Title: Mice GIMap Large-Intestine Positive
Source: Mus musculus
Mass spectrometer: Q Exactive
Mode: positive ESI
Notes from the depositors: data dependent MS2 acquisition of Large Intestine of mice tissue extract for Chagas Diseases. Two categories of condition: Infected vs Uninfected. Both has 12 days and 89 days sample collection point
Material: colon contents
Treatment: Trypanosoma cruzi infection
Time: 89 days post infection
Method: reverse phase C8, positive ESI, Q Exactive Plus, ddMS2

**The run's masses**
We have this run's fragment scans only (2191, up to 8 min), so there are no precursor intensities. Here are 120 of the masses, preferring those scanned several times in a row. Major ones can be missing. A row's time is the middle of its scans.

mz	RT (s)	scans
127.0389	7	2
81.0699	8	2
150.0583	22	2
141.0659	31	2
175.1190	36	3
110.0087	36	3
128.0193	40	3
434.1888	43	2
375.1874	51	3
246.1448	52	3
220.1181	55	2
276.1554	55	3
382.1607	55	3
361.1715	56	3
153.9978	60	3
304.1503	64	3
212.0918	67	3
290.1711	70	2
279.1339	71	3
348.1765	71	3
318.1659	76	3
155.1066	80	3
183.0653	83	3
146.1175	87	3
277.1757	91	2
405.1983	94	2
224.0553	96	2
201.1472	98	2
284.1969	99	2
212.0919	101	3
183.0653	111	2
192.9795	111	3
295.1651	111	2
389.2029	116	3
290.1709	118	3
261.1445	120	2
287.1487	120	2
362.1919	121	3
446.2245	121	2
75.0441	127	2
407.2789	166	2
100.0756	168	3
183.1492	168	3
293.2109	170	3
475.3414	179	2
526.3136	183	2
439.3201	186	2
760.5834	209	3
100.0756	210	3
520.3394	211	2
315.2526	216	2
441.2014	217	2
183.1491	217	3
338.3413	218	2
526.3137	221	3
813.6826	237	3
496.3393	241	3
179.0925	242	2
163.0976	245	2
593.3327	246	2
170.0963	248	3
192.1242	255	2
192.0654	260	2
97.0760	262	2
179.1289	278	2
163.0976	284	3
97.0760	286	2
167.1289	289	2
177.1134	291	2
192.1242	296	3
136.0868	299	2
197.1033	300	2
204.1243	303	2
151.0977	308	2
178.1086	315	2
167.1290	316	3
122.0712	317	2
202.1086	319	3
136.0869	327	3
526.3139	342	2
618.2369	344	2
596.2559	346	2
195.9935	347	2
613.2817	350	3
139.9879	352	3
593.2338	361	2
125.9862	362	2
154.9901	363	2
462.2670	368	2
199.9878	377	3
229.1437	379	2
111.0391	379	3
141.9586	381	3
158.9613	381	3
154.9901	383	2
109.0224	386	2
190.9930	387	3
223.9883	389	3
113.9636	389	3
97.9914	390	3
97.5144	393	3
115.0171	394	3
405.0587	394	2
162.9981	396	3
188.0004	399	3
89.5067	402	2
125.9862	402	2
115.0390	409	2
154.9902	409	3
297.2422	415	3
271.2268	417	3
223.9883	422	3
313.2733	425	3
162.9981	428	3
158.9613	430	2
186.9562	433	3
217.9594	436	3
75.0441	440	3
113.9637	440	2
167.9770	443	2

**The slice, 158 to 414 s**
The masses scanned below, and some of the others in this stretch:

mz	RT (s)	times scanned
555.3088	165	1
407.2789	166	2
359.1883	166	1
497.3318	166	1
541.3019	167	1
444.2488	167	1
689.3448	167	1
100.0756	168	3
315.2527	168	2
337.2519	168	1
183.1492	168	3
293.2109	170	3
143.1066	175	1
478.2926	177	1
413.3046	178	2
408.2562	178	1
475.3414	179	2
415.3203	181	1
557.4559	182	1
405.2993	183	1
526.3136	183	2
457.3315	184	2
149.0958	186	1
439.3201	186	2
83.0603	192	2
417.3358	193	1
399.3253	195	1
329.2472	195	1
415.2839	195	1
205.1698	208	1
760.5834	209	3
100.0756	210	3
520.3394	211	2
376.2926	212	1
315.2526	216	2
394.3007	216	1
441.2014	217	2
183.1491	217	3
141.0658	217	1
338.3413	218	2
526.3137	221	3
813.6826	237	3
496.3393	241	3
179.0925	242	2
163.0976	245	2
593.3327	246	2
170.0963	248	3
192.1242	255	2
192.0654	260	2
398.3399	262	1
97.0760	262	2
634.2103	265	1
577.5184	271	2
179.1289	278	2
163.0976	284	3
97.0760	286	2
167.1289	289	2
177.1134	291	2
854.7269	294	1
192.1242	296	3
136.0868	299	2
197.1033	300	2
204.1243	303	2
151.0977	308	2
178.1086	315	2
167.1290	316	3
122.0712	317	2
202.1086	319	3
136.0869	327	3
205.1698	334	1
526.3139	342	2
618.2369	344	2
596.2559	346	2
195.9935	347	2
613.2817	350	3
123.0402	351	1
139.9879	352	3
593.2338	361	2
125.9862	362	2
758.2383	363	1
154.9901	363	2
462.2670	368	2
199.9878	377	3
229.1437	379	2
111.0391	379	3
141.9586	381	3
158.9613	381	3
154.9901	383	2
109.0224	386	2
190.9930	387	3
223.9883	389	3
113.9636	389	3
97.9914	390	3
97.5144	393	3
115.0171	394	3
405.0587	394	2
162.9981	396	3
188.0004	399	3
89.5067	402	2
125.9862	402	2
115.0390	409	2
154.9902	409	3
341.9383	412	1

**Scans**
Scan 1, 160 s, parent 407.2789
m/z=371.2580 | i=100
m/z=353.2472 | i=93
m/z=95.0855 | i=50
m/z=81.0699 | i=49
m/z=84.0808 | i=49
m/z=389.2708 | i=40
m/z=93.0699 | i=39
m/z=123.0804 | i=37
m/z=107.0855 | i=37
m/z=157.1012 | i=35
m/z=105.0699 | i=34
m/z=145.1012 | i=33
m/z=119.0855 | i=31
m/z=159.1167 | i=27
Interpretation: Mass differences fit 2 H2O to 371.2580, 3 H2O to 353.2472. By mass alone: 159.1167 C12H15+, 157.1012 C12H13+, 145.1012 C11H13+, 123.0804 C8H11O+, 119.0855 C9H11+, 107.0855 C8H11+, 105.0699 C8H9+, 95.0855 C7H11+, 93.0699 C7H9+, 84.0808 C5H10N+, 81.0699 C6H9+. Commonly read as 84.0808 (lysine or pipecolate immonium), though other structures fit. No formula scored well. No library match.

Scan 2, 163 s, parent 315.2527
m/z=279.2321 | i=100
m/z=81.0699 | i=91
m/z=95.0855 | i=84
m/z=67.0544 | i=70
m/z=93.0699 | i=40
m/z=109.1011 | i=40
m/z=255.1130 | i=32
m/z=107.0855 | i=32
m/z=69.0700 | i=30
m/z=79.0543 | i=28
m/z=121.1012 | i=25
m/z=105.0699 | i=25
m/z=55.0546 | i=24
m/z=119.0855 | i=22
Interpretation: Mass differences fit 2 H2O to 279.2321. By mass alone: 109.1011 C8H13+, 107.0855 C8H11+, 105.0699 C8H9+, 95.0855 C7H11+, 93.0699 C7H9+, 81.0699 C6H9+, 79.0543 C6H7+, 69.0700 C5H9+, 67.0544 C5H7+, 55.0546 C4H7+. No formula scored well. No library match.

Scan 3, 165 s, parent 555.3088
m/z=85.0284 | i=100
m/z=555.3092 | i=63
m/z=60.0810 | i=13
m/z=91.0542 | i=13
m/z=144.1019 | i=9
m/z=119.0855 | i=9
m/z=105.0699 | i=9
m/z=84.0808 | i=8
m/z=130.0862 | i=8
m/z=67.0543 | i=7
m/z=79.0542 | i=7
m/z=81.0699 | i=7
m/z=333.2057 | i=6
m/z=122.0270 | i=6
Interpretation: By mass alone: 144.1019 C7H14NO2+, 130.0862 C6H12NO2+, 119.0855 C9H11+, 105.0699 C8H9+, 91.0542 C7H7+, 85.0284 C4H5O2+, 84.0808 C5H10N+, 81.0699 C6H9+, 79.0542 C6H7+, 67.0543 C5H7+, 60.0810 C3H10N+. Commonly read as 85.0284 (the acylcarnitine marker), though other structures fit. Formula candidates: C28H47N2O7S+ 0.27. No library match.

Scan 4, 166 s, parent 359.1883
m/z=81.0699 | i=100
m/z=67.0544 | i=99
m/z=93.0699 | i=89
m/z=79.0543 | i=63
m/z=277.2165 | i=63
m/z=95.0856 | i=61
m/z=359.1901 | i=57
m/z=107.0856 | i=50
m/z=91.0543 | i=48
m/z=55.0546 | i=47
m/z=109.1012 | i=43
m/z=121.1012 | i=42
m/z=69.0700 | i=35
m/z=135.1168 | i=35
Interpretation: By mass alone: 135.1168 C10H15+, 121.1012 C9H13+, 109.1012 C8H13+, 107.0856 C8H11+, 95.0856 C7H11+, 93.0699 C7H9+, 91.0543 C7H7+, 81.0699 C6H9+, 79.0543 C6H7+, 69.0700 C5H9+, 67.0544 C5H7+, 55.0546 C4H7+. Commonly read as 91.0543 (benzyl or tropylium), though other structures fit. Formula candidates: C18H31O5S+ 0.44; C21H28ClN2O+ 0.17. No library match.

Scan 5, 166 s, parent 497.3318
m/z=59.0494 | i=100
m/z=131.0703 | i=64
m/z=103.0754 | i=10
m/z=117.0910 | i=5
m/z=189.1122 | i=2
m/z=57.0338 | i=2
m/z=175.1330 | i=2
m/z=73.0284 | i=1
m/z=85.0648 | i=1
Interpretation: The ion is C24H49O10+.
Peak assignments:
59.0494 C3H7O+
103.0754 C5H11O2+
117.0910 C6H13O2+
131.0703 C6H11O3+

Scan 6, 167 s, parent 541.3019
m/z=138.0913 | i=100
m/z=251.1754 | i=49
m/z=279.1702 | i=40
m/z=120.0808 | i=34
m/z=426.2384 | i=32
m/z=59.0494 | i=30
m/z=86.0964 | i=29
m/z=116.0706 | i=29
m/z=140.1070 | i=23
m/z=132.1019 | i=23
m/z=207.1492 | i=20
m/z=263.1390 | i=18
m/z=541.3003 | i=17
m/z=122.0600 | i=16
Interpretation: C29H41N4O6+; most likely C29H40N4O6 as [M+H]+. No structure assigned.
Peak assignments:
59.0494 C3H7O+
86.0964 C5H12N+
116.0706 C5H10NO2+
120.0808 C8H10N+
122.0600 C7H8NO+
132.1019 C6H14NO2+
138.0913 C8H12NO+
140.1070 C8H14NO+
207.1492 C12H19N2O+
251.1754 C14H23N2O2+
263.1390 C14H19N2O3+
279.1702 C15H23N2O3+
426.2384 C24H32N3O4+
541.3003 C29H41N4O6+ precursor

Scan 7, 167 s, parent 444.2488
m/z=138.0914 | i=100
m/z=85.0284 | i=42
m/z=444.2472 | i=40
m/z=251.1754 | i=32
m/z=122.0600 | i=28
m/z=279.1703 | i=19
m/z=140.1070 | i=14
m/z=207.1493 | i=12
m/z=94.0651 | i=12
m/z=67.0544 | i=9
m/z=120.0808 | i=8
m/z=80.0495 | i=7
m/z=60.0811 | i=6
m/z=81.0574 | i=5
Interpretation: Formula candidates: C24H34N3O5+ 0.76. Top candidate: [M+H]+ of C24H33N3O5. Under C24H34N3O5+: assigned ions: 279.1703 C15H23N2O3+, 251.1754 C14H23N2O2+, 207.1493 C12H19N2O+, 140.1070 C8H14NO+, 138.0914 C8H12NO+, 122.0600 C7H8NO+, 120.0808 C8H10N+, 94.0651 C6H8N+, 85.0284 C4H5O2+, 80.0495 C5H6N+, 67.0544 C5H7+, 60.0811 C3H10N+. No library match.

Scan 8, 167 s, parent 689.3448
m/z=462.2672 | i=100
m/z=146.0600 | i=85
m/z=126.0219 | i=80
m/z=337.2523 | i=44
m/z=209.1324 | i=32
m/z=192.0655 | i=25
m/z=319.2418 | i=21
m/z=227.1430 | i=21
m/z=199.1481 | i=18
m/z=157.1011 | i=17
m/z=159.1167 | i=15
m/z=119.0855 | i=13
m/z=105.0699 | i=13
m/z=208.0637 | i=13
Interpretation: By mass alone: 159.1167 C12H15+, 157.1011 C12H13+, 119.0855 C9H11+, 105.0699 C8H9+. No formula scored well. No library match.

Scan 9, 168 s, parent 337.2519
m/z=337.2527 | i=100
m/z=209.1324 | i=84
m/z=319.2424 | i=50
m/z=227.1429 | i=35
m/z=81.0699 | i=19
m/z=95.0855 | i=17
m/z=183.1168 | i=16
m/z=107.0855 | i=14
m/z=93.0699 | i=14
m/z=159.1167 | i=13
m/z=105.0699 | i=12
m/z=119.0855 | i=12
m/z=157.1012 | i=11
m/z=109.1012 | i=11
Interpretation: The ion is C24H33O+. May be an in-source fragment.
Peak assignments:
81.0699 C6H9+
93.0699 C7H9+
95.0855 C7H11+
105.0699 C8H9+
107.0855 C8H11+
109.1012 C8H13+
119.0855 C9H11+
157.1012 C12H13+
159.1167 C12H15+
183.1168 C14H15+
209.1324 C16H17+
227.1429 C16H19O+
319.2424 C24H31+ (loss of H2O)
337.2527 C24H33O+ precursor

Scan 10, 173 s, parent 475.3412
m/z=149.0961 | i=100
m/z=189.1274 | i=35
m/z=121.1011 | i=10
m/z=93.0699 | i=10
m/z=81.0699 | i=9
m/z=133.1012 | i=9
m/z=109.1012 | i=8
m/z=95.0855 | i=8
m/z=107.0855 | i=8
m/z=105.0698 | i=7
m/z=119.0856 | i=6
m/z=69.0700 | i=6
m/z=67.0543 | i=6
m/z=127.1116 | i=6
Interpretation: Tentative composition C29H47O5+.
Peak assignments:
67.0543 C5H7+
69.0700 C5H9+
81.0699 C6H9+
93.0699 C7H9+
95.0855 C7H11+
105.0698 C8H9+
107.0855 C8H11+
109.1012 C8H13+
119.0856 C9H11+
121.1011 C9H13+
127.1116 C8H15O+
133.1012 C10H13+
149.0961 C10H13O+
189.1274 C13H17O+

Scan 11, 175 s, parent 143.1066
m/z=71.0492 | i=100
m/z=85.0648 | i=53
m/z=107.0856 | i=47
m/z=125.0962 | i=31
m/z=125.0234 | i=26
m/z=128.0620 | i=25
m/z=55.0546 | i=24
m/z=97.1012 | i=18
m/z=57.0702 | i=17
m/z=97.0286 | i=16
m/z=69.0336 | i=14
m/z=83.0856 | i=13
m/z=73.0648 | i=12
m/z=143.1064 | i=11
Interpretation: C8H15O2+; most likely C8H14O2 as [M+H]+. No structure assigned.
Peak assignments:
55.0546 C4H7+ (loss of C4H8O2)
57.0702 C4H9+ (loss of C4H6O2)
69.0336 C4H5O+ (loss of C4H10O)
71.0492 C4H7O+ (loss of C4H8O)
73.0648 C4H9O+ (loss of C4H6O)
83.0856 C6H11+ (loss of C2H4O2)
85.0648 C5H9O+ (loss of C3H6O)
97.1012 C7H13+ (loss of CH2O2)
107.0856 C8H11+ (loss of 2 H2O)
125.0962 C8H13O+ (loss of H2O)
143.1064 C8H15O2+ precursor

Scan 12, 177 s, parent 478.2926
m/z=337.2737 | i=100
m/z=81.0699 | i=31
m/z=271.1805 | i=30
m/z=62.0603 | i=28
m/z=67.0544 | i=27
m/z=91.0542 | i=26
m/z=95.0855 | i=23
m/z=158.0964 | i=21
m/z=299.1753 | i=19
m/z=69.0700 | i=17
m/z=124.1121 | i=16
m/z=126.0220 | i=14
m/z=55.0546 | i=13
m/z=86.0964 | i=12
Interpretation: Level 3: LPE 18:2 | C23H44NO7P | [M+H]+.
Peak assignments:
55.0546 C4H7+
62.0603 C2H8NO+
67.0544 C5H7+
69.0700 C5H9+
81.0699 C6H9+
91.0542 C7H7+
95.0855 C7H11+
124.1121 C8H14N+
158.0964 C11H12N+
337.2737 C21H37O3+

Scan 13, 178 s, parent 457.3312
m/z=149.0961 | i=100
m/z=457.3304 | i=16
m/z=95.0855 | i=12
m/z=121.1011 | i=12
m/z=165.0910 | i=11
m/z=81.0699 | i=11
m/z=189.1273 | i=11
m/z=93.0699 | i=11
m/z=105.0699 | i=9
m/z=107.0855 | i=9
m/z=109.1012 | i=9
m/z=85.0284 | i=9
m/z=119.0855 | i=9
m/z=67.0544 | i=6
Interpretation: The ion is C29H45O4+.
Peak assignments:
67.0544 C5H7+
81.0699 C6H9+
85.0284 C4H5O2+
93.0699 C7H9+
95.0855 C7H11+
105.0699 C8H9+
107.0855 C8H11+
109.1012 C8H13+
119.0855 C9H11+
121.1011 C9H13+
149.0961 C10H13O+
165.0910 C10H13O2+
189.1273 C13H17O+
457.3304 C29H45O4+ precursor

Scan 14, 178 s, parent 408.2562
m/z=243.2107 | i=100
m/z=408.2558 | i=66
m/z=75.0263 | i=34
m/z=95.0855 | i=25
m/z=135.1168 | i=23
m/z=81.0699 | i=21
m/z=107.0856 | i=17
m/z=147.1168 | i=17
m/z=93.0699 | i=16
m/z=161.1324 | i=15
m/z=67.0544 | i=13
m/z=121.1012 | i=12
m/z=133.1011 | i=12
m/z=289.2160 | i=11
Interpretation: Tentative composition C23H38NO3S+.
Peak assignments:
67.0544 C5H7+
75.0263 C3H7S+
81.0699 C6H9+
93.0699 C7H9+
95.0855 C7H11+
107.0856 C8H11+
121.1012 C9H13+
133.1011 C10H13+
135.1168 C10H15+
147.1168 C11H15+
161.1324 C12H17+
243.2107 C18H27+
289.2160 C19H29O2+
408.2558 C23H38NO3S+ precursor

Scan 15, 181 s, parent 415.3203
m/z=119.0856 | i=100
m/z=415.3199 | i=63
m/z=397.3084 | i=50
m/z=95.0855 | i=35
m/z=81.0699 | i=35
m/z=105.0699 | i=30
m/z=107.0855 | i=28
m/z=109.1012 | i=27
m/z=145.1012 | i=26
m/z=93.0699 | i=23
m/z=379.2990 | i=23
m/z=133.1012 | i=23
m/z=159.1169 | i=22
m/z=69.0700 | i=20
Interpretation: The ion is C27H43O3+.
Peak assignments:
69.0700 C5H9+
81.0699 C6H9+
93.0699 C7H9+
95.0855 C7H11+
105.0699 C8H9+
107.0855 C8H11+
109.1012 C8H13+
119.0856 C9H11+
133.1012 C10H13+
145.1012 C11H13+
159.1169 C12H15+
379.2990 C27H39O+ (loss of 2 H2O)
415.3199 C27H43O3+ precursor

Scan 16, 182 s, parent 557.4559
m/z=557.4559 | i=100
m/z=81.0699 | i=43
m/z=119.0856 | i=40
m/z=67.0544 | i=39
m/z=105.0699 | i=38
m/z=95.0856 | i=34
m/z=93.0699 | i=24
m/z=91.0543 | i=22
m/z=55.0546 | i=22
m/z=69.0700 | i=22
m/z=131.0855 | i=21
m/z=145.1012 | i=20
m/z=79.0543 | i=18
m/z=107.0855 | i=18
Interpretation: Level 4: C36H61O4+.
Peak assignments:
55.0546 C4H7+
67.0544 C5H7+
69.0700 C5H9+
79.0543 C6H7+
81.0699 C6H9+
91.0543 C7H7+
93.0699 C7H9+
95.0856 C7H11+
105.0699 C8H9+
107.0855 C8H11+
119.0856 C9H11+
131.0855 C10H11+
145.1012 C11H13+
557.4559 C36H61O4+ precursor

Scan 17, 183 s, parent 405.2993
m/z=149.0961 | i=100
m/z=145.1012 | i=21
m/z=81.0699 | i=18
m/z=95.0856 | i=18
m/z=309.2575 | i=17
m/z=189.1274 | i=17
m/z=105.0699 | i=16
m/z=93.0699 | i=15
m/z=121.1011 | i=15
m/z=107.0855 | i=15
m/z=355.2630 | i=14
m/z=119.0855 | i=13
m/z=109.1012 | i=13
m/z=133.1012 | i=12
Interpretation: Tentative composition C25H41O4+.
Peak assignments:
81.0699 C6H9+
93.0699 C7H9+
95.0856 C7H11+
105.0699 C8H9+
107.0855 C8H11+
109.1012 C8H13+
119.0855 C9H11+
121.1011 C9H13+
133.1012 C10H13+
145.1012 C11H13+
149.0961 C10H13O+
189.1274 C13H17O+
309.2575 C23H33+
355.2630 C24H35O2+

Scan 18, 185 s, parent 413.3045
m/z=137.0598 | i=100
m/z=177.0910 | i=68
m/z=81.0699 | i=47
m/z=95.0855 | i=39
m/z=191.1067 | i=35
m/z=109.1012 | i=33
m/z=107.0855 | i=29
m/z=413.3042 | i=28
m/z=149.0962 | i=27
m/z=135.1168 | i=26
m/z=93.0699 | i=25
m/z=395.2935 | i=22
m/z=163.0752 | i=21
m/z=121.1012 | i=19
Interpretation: The ion is C27H41O3+. Class: Prenol lipids.
Peak assignments:
81.0699 C6H9+
93.0699 C7H9+
95.0855 C7H11+
107.0855 C8H11+
109.1012 C8H13+
121.1012 C9H13+
135.1168 C10H15+
137.0598 C8H9O2+
149.0962 C10H13O+
163.0752 C10H11O2+
177.0910 C11H13O2+
191.1067 C12H15O2+
395.2935 C27H39O2+ (loss of H2O)
413.3042 C27H41O3+ precursor

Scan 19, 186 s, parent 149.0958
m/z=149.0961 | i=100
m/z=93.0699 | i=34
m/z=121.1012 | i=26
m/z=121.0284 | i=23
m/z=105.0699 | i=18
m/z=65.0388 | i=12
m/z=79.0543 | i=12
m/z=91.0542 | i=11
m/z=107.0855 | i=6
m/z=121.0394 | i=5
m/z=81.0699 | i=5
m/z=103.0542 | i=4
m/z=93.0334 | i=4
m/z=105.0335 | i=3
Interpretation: The ion is C10H13O+.
Peak assignments:
65.0388 C5H5+ (loss of C5H8O)
79.0543 C6H7+ (loss of C4H6O)
81.0699 C6H9+ (loss of C4H4O)
91.0542 C7H7+ (loss of C3H6O)
93.0334 C6H5O+ (loss of C4H8)
93.0699 C7H9+ (loss of C3H4O)
103.0542 C8H7+ (loss of C2H6O)
105.0335 C7H5O+ (loss of C3H8)
105.0699 C8H9+ (loss of C2H4O)
107.0855 C8H11+ (loss of C2H2O)
121.1012 C9H13+ (loss of CO)
149.0961 C10H13O+ precursor

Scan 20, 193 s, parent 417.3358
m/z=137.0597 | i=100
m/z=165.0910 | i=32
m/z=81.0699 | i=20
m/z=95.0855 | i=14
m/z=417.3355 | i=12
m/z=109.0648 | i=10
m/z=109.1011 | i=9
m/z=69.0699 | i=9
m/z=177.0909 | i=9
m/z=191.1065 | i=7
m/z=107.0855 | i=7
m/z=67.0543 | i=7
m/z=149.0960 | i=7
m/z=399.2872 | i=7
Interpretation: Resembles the [M+H]+ spectrum of Vitamin D3 (C=C1CCC(O)CC1=CC=C1CCCC2(C)C1CCC2C(C)CCCC(C)C, m/z 385.3465); the precursor differs by +O2. That gives C27H44O3 ([M+H]+). The link is tentative.
Peak assignments:
67.0543 C5H7+
69.0699 C5H9+
81.0699 C6H9+
95.0855 C7H11+
107.0855 C8H11+
109.1011 C8H13+
137.0597 C8H9O2+
165.0910 C10H13O2+
177.0909 C11H13O2+
191.1065 C12H15O2+
417.3355 C27H45O3+ precursor

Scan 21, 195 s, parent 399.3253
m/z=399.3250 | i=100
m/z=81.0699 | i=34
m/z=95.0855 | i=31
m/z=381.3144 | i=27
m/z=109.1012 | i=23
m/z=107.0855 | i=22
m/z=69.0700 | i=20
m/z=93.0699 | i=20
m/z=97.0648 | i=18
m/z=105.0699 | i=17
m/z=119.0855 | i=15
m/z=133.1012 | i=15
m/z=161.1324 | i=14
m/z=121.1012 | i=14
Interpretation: Appears at about the same time as scan 20, and the two masses fit one molecule, C27H44O3, as [M+H]+ there and [M+H-H2O]+ here. The ion is then C27H43O2+.
Peak assignments:
69.0700 C5H9+
81.0699 C6H9+
93.0699 C7H9+
95.0855 C7H11+
97.0648 C6H9O+
105.0699 C8H9+
107.0855 C8H11+
109.1012 C8H13+
119.0855 C9H11+
121.1012 C9H13+
133.1012 C10H13+
161.1324 C12H17+
381.3144 C27H41O+ (loss of H2O)
399.3250 C27H43O2+ precursor

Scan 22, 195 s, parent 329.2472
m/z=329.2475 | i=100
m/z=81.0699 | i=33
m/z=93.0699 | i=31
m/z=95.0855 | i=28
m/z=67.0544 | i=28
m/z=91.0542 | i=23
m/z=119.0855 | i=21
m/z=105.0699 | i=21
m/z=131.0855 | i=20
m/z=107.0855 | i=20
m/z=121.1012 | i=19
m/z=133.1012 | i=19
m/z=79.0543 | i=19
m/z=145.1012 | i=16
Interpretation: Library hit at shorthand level: FA 22:6 | C22H32O2 | [M+H]+. Belongs to fatty acid.
Peak assignments:
67.0544 C5H7+
79.0543 C6H7+
81.0699 C6H9+
91.0542 C7H7+
93.0699 C7H9+
95.0855 C7H11+
105.0699 C8H9+
107.0855 C8H11+
119.0855 C9H11+
121.1012 C9H13+
131.0855 C10H11+
133.1012 C10H13+
145.1012 C11H13+
329.2475 C22H33O2+ precursor

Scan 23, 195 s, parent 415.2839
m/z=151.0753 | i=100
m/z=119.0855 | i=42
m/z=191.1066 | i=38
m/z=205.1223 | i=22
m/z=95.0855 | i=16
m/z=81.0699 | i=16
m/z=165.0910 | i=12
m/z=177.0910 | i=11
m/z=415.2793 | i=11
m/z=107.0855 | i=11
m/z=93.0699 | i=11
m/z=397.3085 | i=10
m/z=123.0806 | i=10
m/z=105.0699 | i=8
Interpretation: C26H39O4+; most likely C26H38O4 as [M+H]+. No structure assigned.
Peak assignments:
81.0699 C6H9+
93.0699 C7H9+
95.0855 C7H11+
105.0699 C8H9+
107.0855 C8H11+
119.0855 C9H11+
123.0806 C8H11O+
151.0753 C9H11O2+
165.0910 C10H13O2+
177.0910 C11H13O2+
191.1066 C12H15O2+
205.1223 C13H17O2+
Candidates for C26H38O4 [M+H]+, with the chance of each:
COC(=O)CCC(C)=CCCC(C)=CCCC1(C)CCc2cc(O)c(C)c(C)c2O1 (in silico) (0.15)
11'-Carboxy-alpha-tocotrienol, CC(=CCCC1(C)CCc2c(C)c(O)c(C)c(C)c2O1)CCC=C(C)CCC(=O)O (0.05)
COC(=O)CCC(C)=CCCC(C)=CCCC1(C)CCc2cc(OC)cc(C)c2O1 (in silico) (0.03)
something else (0.77)

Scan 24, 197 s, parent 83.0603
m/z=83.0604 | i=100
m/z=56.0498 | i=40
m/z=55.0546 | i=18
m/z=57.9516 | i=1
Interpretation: C4H7N2+; most likely C4H6N2 as [M+H]+. No structure assigned.
Peak assignments:
56.0498 C3H6N+ (loss of HCN)
83.0604 C4H7N2+ precursor
Candidates for C4H6N2 [M+H]+, with the chance of each:
Fomepizole, Cc1cn[nH]c1 (0.31)
4-methylimidazole, Cc1cnc[nH]1 (0.08)
1-Methylimidazole, Cn1ccnc1 (0.05)
something else (0.56)

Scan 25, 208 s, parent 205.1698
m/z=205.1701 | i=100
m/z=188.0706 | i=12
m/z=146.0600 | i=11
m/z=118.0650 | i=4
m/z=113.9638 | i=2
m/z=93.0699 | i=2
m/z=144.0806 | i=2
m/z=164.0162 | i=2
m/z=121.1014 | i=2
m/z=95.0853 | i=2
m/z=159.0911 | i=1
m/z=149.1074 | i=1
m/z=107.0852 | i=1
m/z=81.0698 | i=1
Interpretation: Mass differences fit C4H8 to 149.1074. By mass alone: 149.1074 C9H13N2+, 121.1014 C9H13+, 118.0650 C8H8N+, 107.0852 C8H11+, 95.0853 C7H11+, 93.0699 C7H9+, 81.0698 C6H9+. No formula scored well. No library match.

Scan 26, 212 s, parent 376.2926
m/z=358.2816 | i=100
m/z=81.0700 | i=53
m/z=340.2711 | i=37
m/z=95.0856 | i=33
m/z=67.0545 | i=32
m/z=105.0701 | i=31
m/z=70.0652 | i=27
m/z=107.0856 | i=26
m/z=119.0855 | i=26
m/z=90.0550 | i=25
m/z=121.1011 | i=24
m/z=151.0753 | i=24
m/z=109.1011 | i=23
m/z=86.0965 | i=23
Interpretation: Mass differences fit H2O to 358.2816, 2 H2O to 340.2711. By mass alone: 121.1011 C9H13+, 119.0855 C9H11+, 109.1011 C8H13+, 107.0856 C8H11+, 105.0701 C8H9+, 95.0856 C7H11+, 90.0550 C3H8NO2+, 86.0965 C5H12N+, 81.0700 C6H9+, 70.0652 C4H8N+, 67.0545 C5H7+. Commonly read as 86.0965 (leucine or isoleucine immonium), 70.0652 (proline immonium), though other structures fit. No formula scored well. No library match.

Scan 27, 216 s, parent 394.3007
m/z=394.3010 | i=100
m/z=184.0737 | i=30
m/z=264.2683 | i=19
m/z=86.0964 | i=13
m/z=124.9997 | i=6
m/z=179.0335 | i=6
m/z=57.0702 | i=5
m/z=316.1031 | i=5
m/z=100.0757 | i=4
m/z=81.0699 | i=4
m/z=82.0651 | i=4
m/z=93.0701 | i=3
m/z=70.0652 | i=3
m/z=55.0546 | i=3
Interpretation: By mass alone: 100.0757 C5H10NO+, 93.0701 C7H9+, 86.0964 C5H12N+, 82.0651 C5H8N+, 81.0699 C6H9+, 70.0652 C4H8N+, 57.0702 C4H9+, 55.0546 C4H7+. No formula scored well. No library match.

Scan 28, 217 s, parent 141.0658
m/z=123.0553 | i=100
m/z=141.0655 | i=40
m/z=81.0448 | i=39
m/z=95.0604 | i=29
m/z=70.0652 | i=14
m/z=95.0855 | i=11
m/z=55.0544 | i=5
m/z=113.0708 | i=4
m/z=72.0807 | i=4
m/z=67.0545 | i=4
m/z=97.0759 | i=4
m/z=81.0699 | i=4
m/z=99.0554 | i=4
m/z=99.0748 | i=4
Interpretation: [M+H]+ of C6H8N2O2; best candidate, uncertain: imidazole propionate, O=C(O)CCc1c[nH]cn1. Class: Azoles.
Peak assignments:
55.0544 C4H7+ (loss of C2H2N2O2)
67.0545 C5H7+ (loss of CH2N2O2)
70.0652 C4H8N+ (loss of C2HNO2)
81.0448 C4H5N2+ (loss of C2H4O2)
95.0604 C5H7N2+ (loss of CH2O2)
97.0759 C5H9N2+ (loss of CO2)
113.0708 C5H9N2O+ (loss of CO)
123.0553 C6H7N2O+ (loss of H2O)
141.0655 C6H9N2O2+ precursor
Candidates for C6H8N2O2 [M+H]+, with the chance of each:
imidazole propionate, O=C(O)CCc1c[nH]cn1 (0.51)
2-(1,2-dihydropyrazin-2-yl)acetic acid, O=C(O)CC1C=NC=CN1 (0.05)
something else (0.44)

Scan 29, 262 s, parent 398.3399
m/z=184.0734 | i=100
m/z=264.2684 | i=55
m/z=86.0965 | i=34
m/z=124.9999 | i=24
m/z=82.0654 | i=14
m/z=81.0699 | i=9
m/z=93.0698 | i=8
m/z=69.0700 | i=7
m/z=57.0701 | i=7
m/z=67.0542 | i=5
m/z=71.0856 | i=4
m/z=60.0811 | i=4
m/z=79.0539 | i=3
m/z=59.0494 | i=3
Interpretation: By mass alone: 93.0698 C7H9+, 86.0965 C5H12N+, 82.0654 C5H8N+, 81.0699 C6H9+, 69.0700 C5H9+, 67.0542 C5H7+, 57.0701 C4H9+. No formula scored well. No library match.

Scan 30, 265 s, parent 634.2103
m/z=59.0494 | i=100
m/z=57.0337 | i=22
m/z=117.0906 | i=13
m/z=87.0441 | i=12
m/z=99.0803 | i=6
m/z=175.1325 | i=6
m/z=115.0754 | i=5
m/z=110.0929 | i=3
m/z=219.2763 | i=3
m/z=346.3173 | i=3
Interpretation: Formula candidates: C28H37NNaO14+ 0.66. Top candidate: [M+Na]+ of C28H37NO14. Under C28H37NNaO14+: assigned ions: 175.1325 C9H19O3+, 117.0906 C6H13O2+, 115.0754 C6H11O2+, 99.0803 C6H11O+, 87.0441 C4H7O2+, 59.0494 C3H7O+, 57.0337 C3H5O+. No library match.

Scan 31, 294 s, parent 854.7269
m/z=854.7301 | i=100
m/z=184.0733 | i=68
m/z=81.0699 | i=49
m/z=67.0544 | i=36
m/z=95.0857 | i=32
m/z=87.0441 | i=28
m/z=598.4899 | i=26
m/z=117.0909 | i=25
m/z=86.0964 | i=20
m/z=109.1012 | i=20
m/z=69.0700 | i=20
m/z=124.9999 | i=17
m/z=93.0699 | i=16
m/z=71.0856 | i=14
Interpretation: By mass alone: 117.0909 C6H13O2+, 109.1012 C8H13+, 95.0857 C7H11+, 93.0699 C7H9+, 87.0441 C4H7O2+, 86.0964 C5H12N+, 81.0699 C6H9+, 71.0856 C5H11+, 69.0700 C5H9+, 67.0544 C5H7+. No formula scored well. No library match.

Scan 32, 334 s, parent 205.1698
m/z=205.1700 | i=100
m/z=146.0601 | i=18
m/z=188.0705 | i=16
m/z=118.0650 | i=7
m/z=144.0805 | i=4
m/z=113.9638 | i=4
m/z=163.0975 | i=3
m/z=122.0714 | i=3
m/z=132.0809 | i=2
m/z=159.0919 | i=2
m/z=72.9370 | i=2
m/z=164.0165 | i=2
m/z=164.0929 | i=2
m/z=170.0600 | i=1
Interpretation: By mass alone: 132.0809 C9H10N+, 118.0650 C8H8N+. No formula scored well. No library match.

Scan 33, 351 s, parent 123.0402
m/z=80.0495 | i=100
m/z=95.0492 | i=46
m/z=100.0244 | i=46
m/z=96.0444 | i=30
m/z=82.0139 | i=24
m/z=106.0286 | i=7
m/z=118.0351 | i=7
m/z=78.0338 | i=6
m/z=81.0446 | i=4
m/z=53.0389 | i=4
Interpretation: No formula scored well. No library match.

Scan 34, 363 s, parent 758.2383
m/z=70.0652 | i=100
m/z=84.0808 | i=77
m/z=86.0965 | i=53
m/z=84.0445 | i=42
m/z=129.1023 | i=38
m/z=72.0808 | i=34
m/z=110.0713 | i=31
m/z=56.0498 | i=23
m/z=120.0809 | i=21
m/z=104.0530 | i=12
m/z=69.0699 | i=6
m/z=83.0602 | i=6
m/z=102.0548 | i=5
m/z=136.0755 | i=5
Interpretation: By mass alone: 129.1023 C6H13N2O+, 120.0809 C8H10N+, 110.0713 C5H8N3+, 102.0548 C4H8NO2+, 86.0965 C5H12N+, 84.0808 C5H10N+, 84.0445 C4H6NO+, 83.0602 C4H7N2+, 72.0808 C4H10N+, 70.0652 C4H8N+, 69.0699 C5H9+, 56.0498 C3H6N+. Commonly read as 120.0809 (phenylalanine immonium), 110.0713 (histidine immonium), 86.0965 (leucine or isoleucine immonium), though other structures fit. No formula scored well. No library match.

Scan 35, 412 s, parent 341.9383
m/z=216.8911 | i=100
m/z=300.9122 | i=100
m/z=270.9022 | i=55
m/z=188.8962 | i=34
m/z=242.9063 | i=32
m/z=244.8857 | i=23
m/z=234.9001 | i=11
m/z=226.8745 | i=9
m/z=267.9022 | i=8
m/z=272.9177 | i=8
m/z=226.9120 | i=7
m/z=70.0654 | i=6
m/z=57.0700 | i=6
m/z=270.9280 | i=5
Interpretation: Likely inorganic or metal-containing ion.

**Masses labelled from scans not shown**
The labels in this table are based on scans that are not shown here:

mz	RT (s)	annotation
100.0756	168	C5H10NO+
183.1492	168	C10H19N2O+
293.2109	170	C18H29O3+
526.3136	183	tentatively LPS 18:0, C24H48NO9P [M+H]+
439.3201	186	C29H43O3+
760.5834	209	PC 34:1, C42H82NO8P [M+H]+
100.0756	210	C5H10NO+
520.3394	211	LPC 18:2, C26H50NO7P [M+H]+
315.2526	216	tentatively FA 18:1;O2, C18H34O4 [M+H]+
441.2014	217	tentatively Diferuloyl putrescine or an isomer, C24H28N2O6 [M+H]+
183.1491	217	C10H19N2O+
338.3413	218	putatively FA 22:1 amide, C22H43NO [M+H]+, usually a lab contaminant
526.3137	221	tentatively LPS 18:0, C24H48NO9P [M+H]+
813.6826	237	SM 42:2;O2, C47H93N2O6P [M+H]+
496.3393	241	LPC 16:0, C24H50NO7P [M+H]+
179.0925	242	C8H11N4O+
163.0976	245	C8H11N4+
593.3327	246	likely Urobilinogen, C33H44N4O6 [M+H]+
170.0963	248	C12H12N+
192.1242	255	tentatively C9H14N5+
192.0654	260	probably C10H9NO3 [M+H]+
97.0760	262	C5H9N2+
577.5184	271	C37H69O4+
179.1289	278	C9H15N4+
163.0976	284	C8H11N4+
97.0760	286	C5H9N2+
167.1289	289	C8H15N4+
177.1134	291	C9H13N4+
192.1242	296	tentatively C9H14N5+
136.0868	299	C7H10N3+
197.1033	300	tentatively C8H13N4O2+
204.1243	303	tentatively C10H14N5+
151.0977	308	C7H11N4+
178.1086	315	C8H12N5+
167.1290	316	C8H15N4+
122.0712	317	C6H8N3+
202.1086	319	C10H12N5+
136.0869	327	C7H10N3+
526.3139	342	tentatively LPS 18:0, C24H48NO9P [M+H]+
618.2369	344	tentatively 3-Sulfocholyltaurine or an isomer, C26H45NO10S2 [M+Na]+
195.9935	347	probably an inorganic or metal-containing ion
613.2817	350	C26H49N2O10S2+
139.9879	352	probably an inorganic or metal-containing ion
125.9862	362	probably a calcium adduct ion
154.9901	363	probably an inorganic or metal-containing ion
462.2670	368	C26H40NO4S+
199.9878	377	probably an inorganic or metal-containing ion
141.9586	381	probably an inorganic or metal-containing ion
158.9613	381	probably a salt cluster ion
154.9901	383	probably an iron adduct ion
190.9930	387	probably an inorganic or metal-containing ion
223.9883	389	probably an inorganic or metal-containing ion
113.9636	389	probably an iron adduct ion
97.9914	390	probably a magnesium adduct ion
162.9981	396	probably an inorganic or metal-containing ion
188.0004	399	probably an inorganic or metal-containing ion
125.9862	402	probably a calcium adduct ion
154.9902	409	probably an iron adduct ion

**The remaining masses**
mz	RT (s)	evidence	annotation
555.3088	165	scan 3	unknown
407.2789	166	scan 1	unknown
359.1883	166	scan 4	unknown
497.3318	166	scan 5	C24H49O10+
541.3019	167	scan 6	probably C29H40N4O6 [M+H]+
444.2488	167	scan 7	unknown
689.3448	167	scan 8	unknown
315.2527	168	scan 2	unknown
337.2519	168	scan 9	C24H33O+
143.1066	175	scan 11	probably C8H14O2 [M+H]+
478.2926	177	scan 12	LPE 18:2, C23H44NO7P [M+H]+
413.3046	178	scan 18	C27H41O3+
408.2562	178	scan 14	tentatively C23H38NO3S+
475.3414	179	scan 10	tentatively C29H47O5+
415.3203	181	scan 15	C27H43O3+
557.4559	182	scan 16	C36H61O4+
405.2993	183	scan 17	tentatively C25H41O4+
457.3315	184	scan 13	C29H45O4+
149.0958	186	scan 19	C10H13O+
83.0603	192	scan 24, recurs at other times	probably C4H6N2 [M+H]+ (perhaps background, or a peak's tail)
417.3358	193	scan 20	probably C27H44O3 [M+H]+
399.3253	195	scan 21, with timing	probably [M+H-H2O]+ of the molecule that gives 417.3358 (C27H44O3)
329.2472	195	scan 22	putatively FA 22:6, C22H32O2 [M+H]+
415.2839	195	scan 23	probably C26H38O4 [M+H]+
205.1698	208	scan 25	unknown
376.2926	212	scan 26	unknown
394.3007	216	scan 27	unknown
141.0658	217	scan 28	tentatively imidazole propionate, C6H8N2O2 [M+H]+
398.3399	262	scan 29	unknown
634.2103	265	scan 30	unknown
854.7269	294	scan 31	unknown
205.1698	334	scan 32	unknown
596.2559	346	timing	probably [M+H]+ of the molecule that gives 618.2369 (tentatively 3-Sulfocholyltaurine or an isomer)
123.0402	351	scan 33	unknown
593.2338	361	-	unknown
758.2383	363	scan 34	unknown
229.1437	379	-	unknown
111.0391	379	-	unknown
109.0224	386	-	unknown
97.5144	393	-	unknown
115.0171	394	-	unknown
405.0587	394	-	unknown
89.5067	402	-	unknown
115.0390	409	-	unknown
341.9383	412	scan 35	probably an inorganic or metal-containing ion

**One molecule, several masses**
- At 193 s, 2 masses probably come from one molecule, C27H44O3: 417.3358 [M+H]+ and 399.3253 [M+H-H2O]+.
- At 344 s, 2 masses probably come from one molecule, tentatively 3-Sulfocholyltaurine or an isomer (C26H45NO10S2): 618.2369 [M+Na]+ and 596.2559 [M+H]+.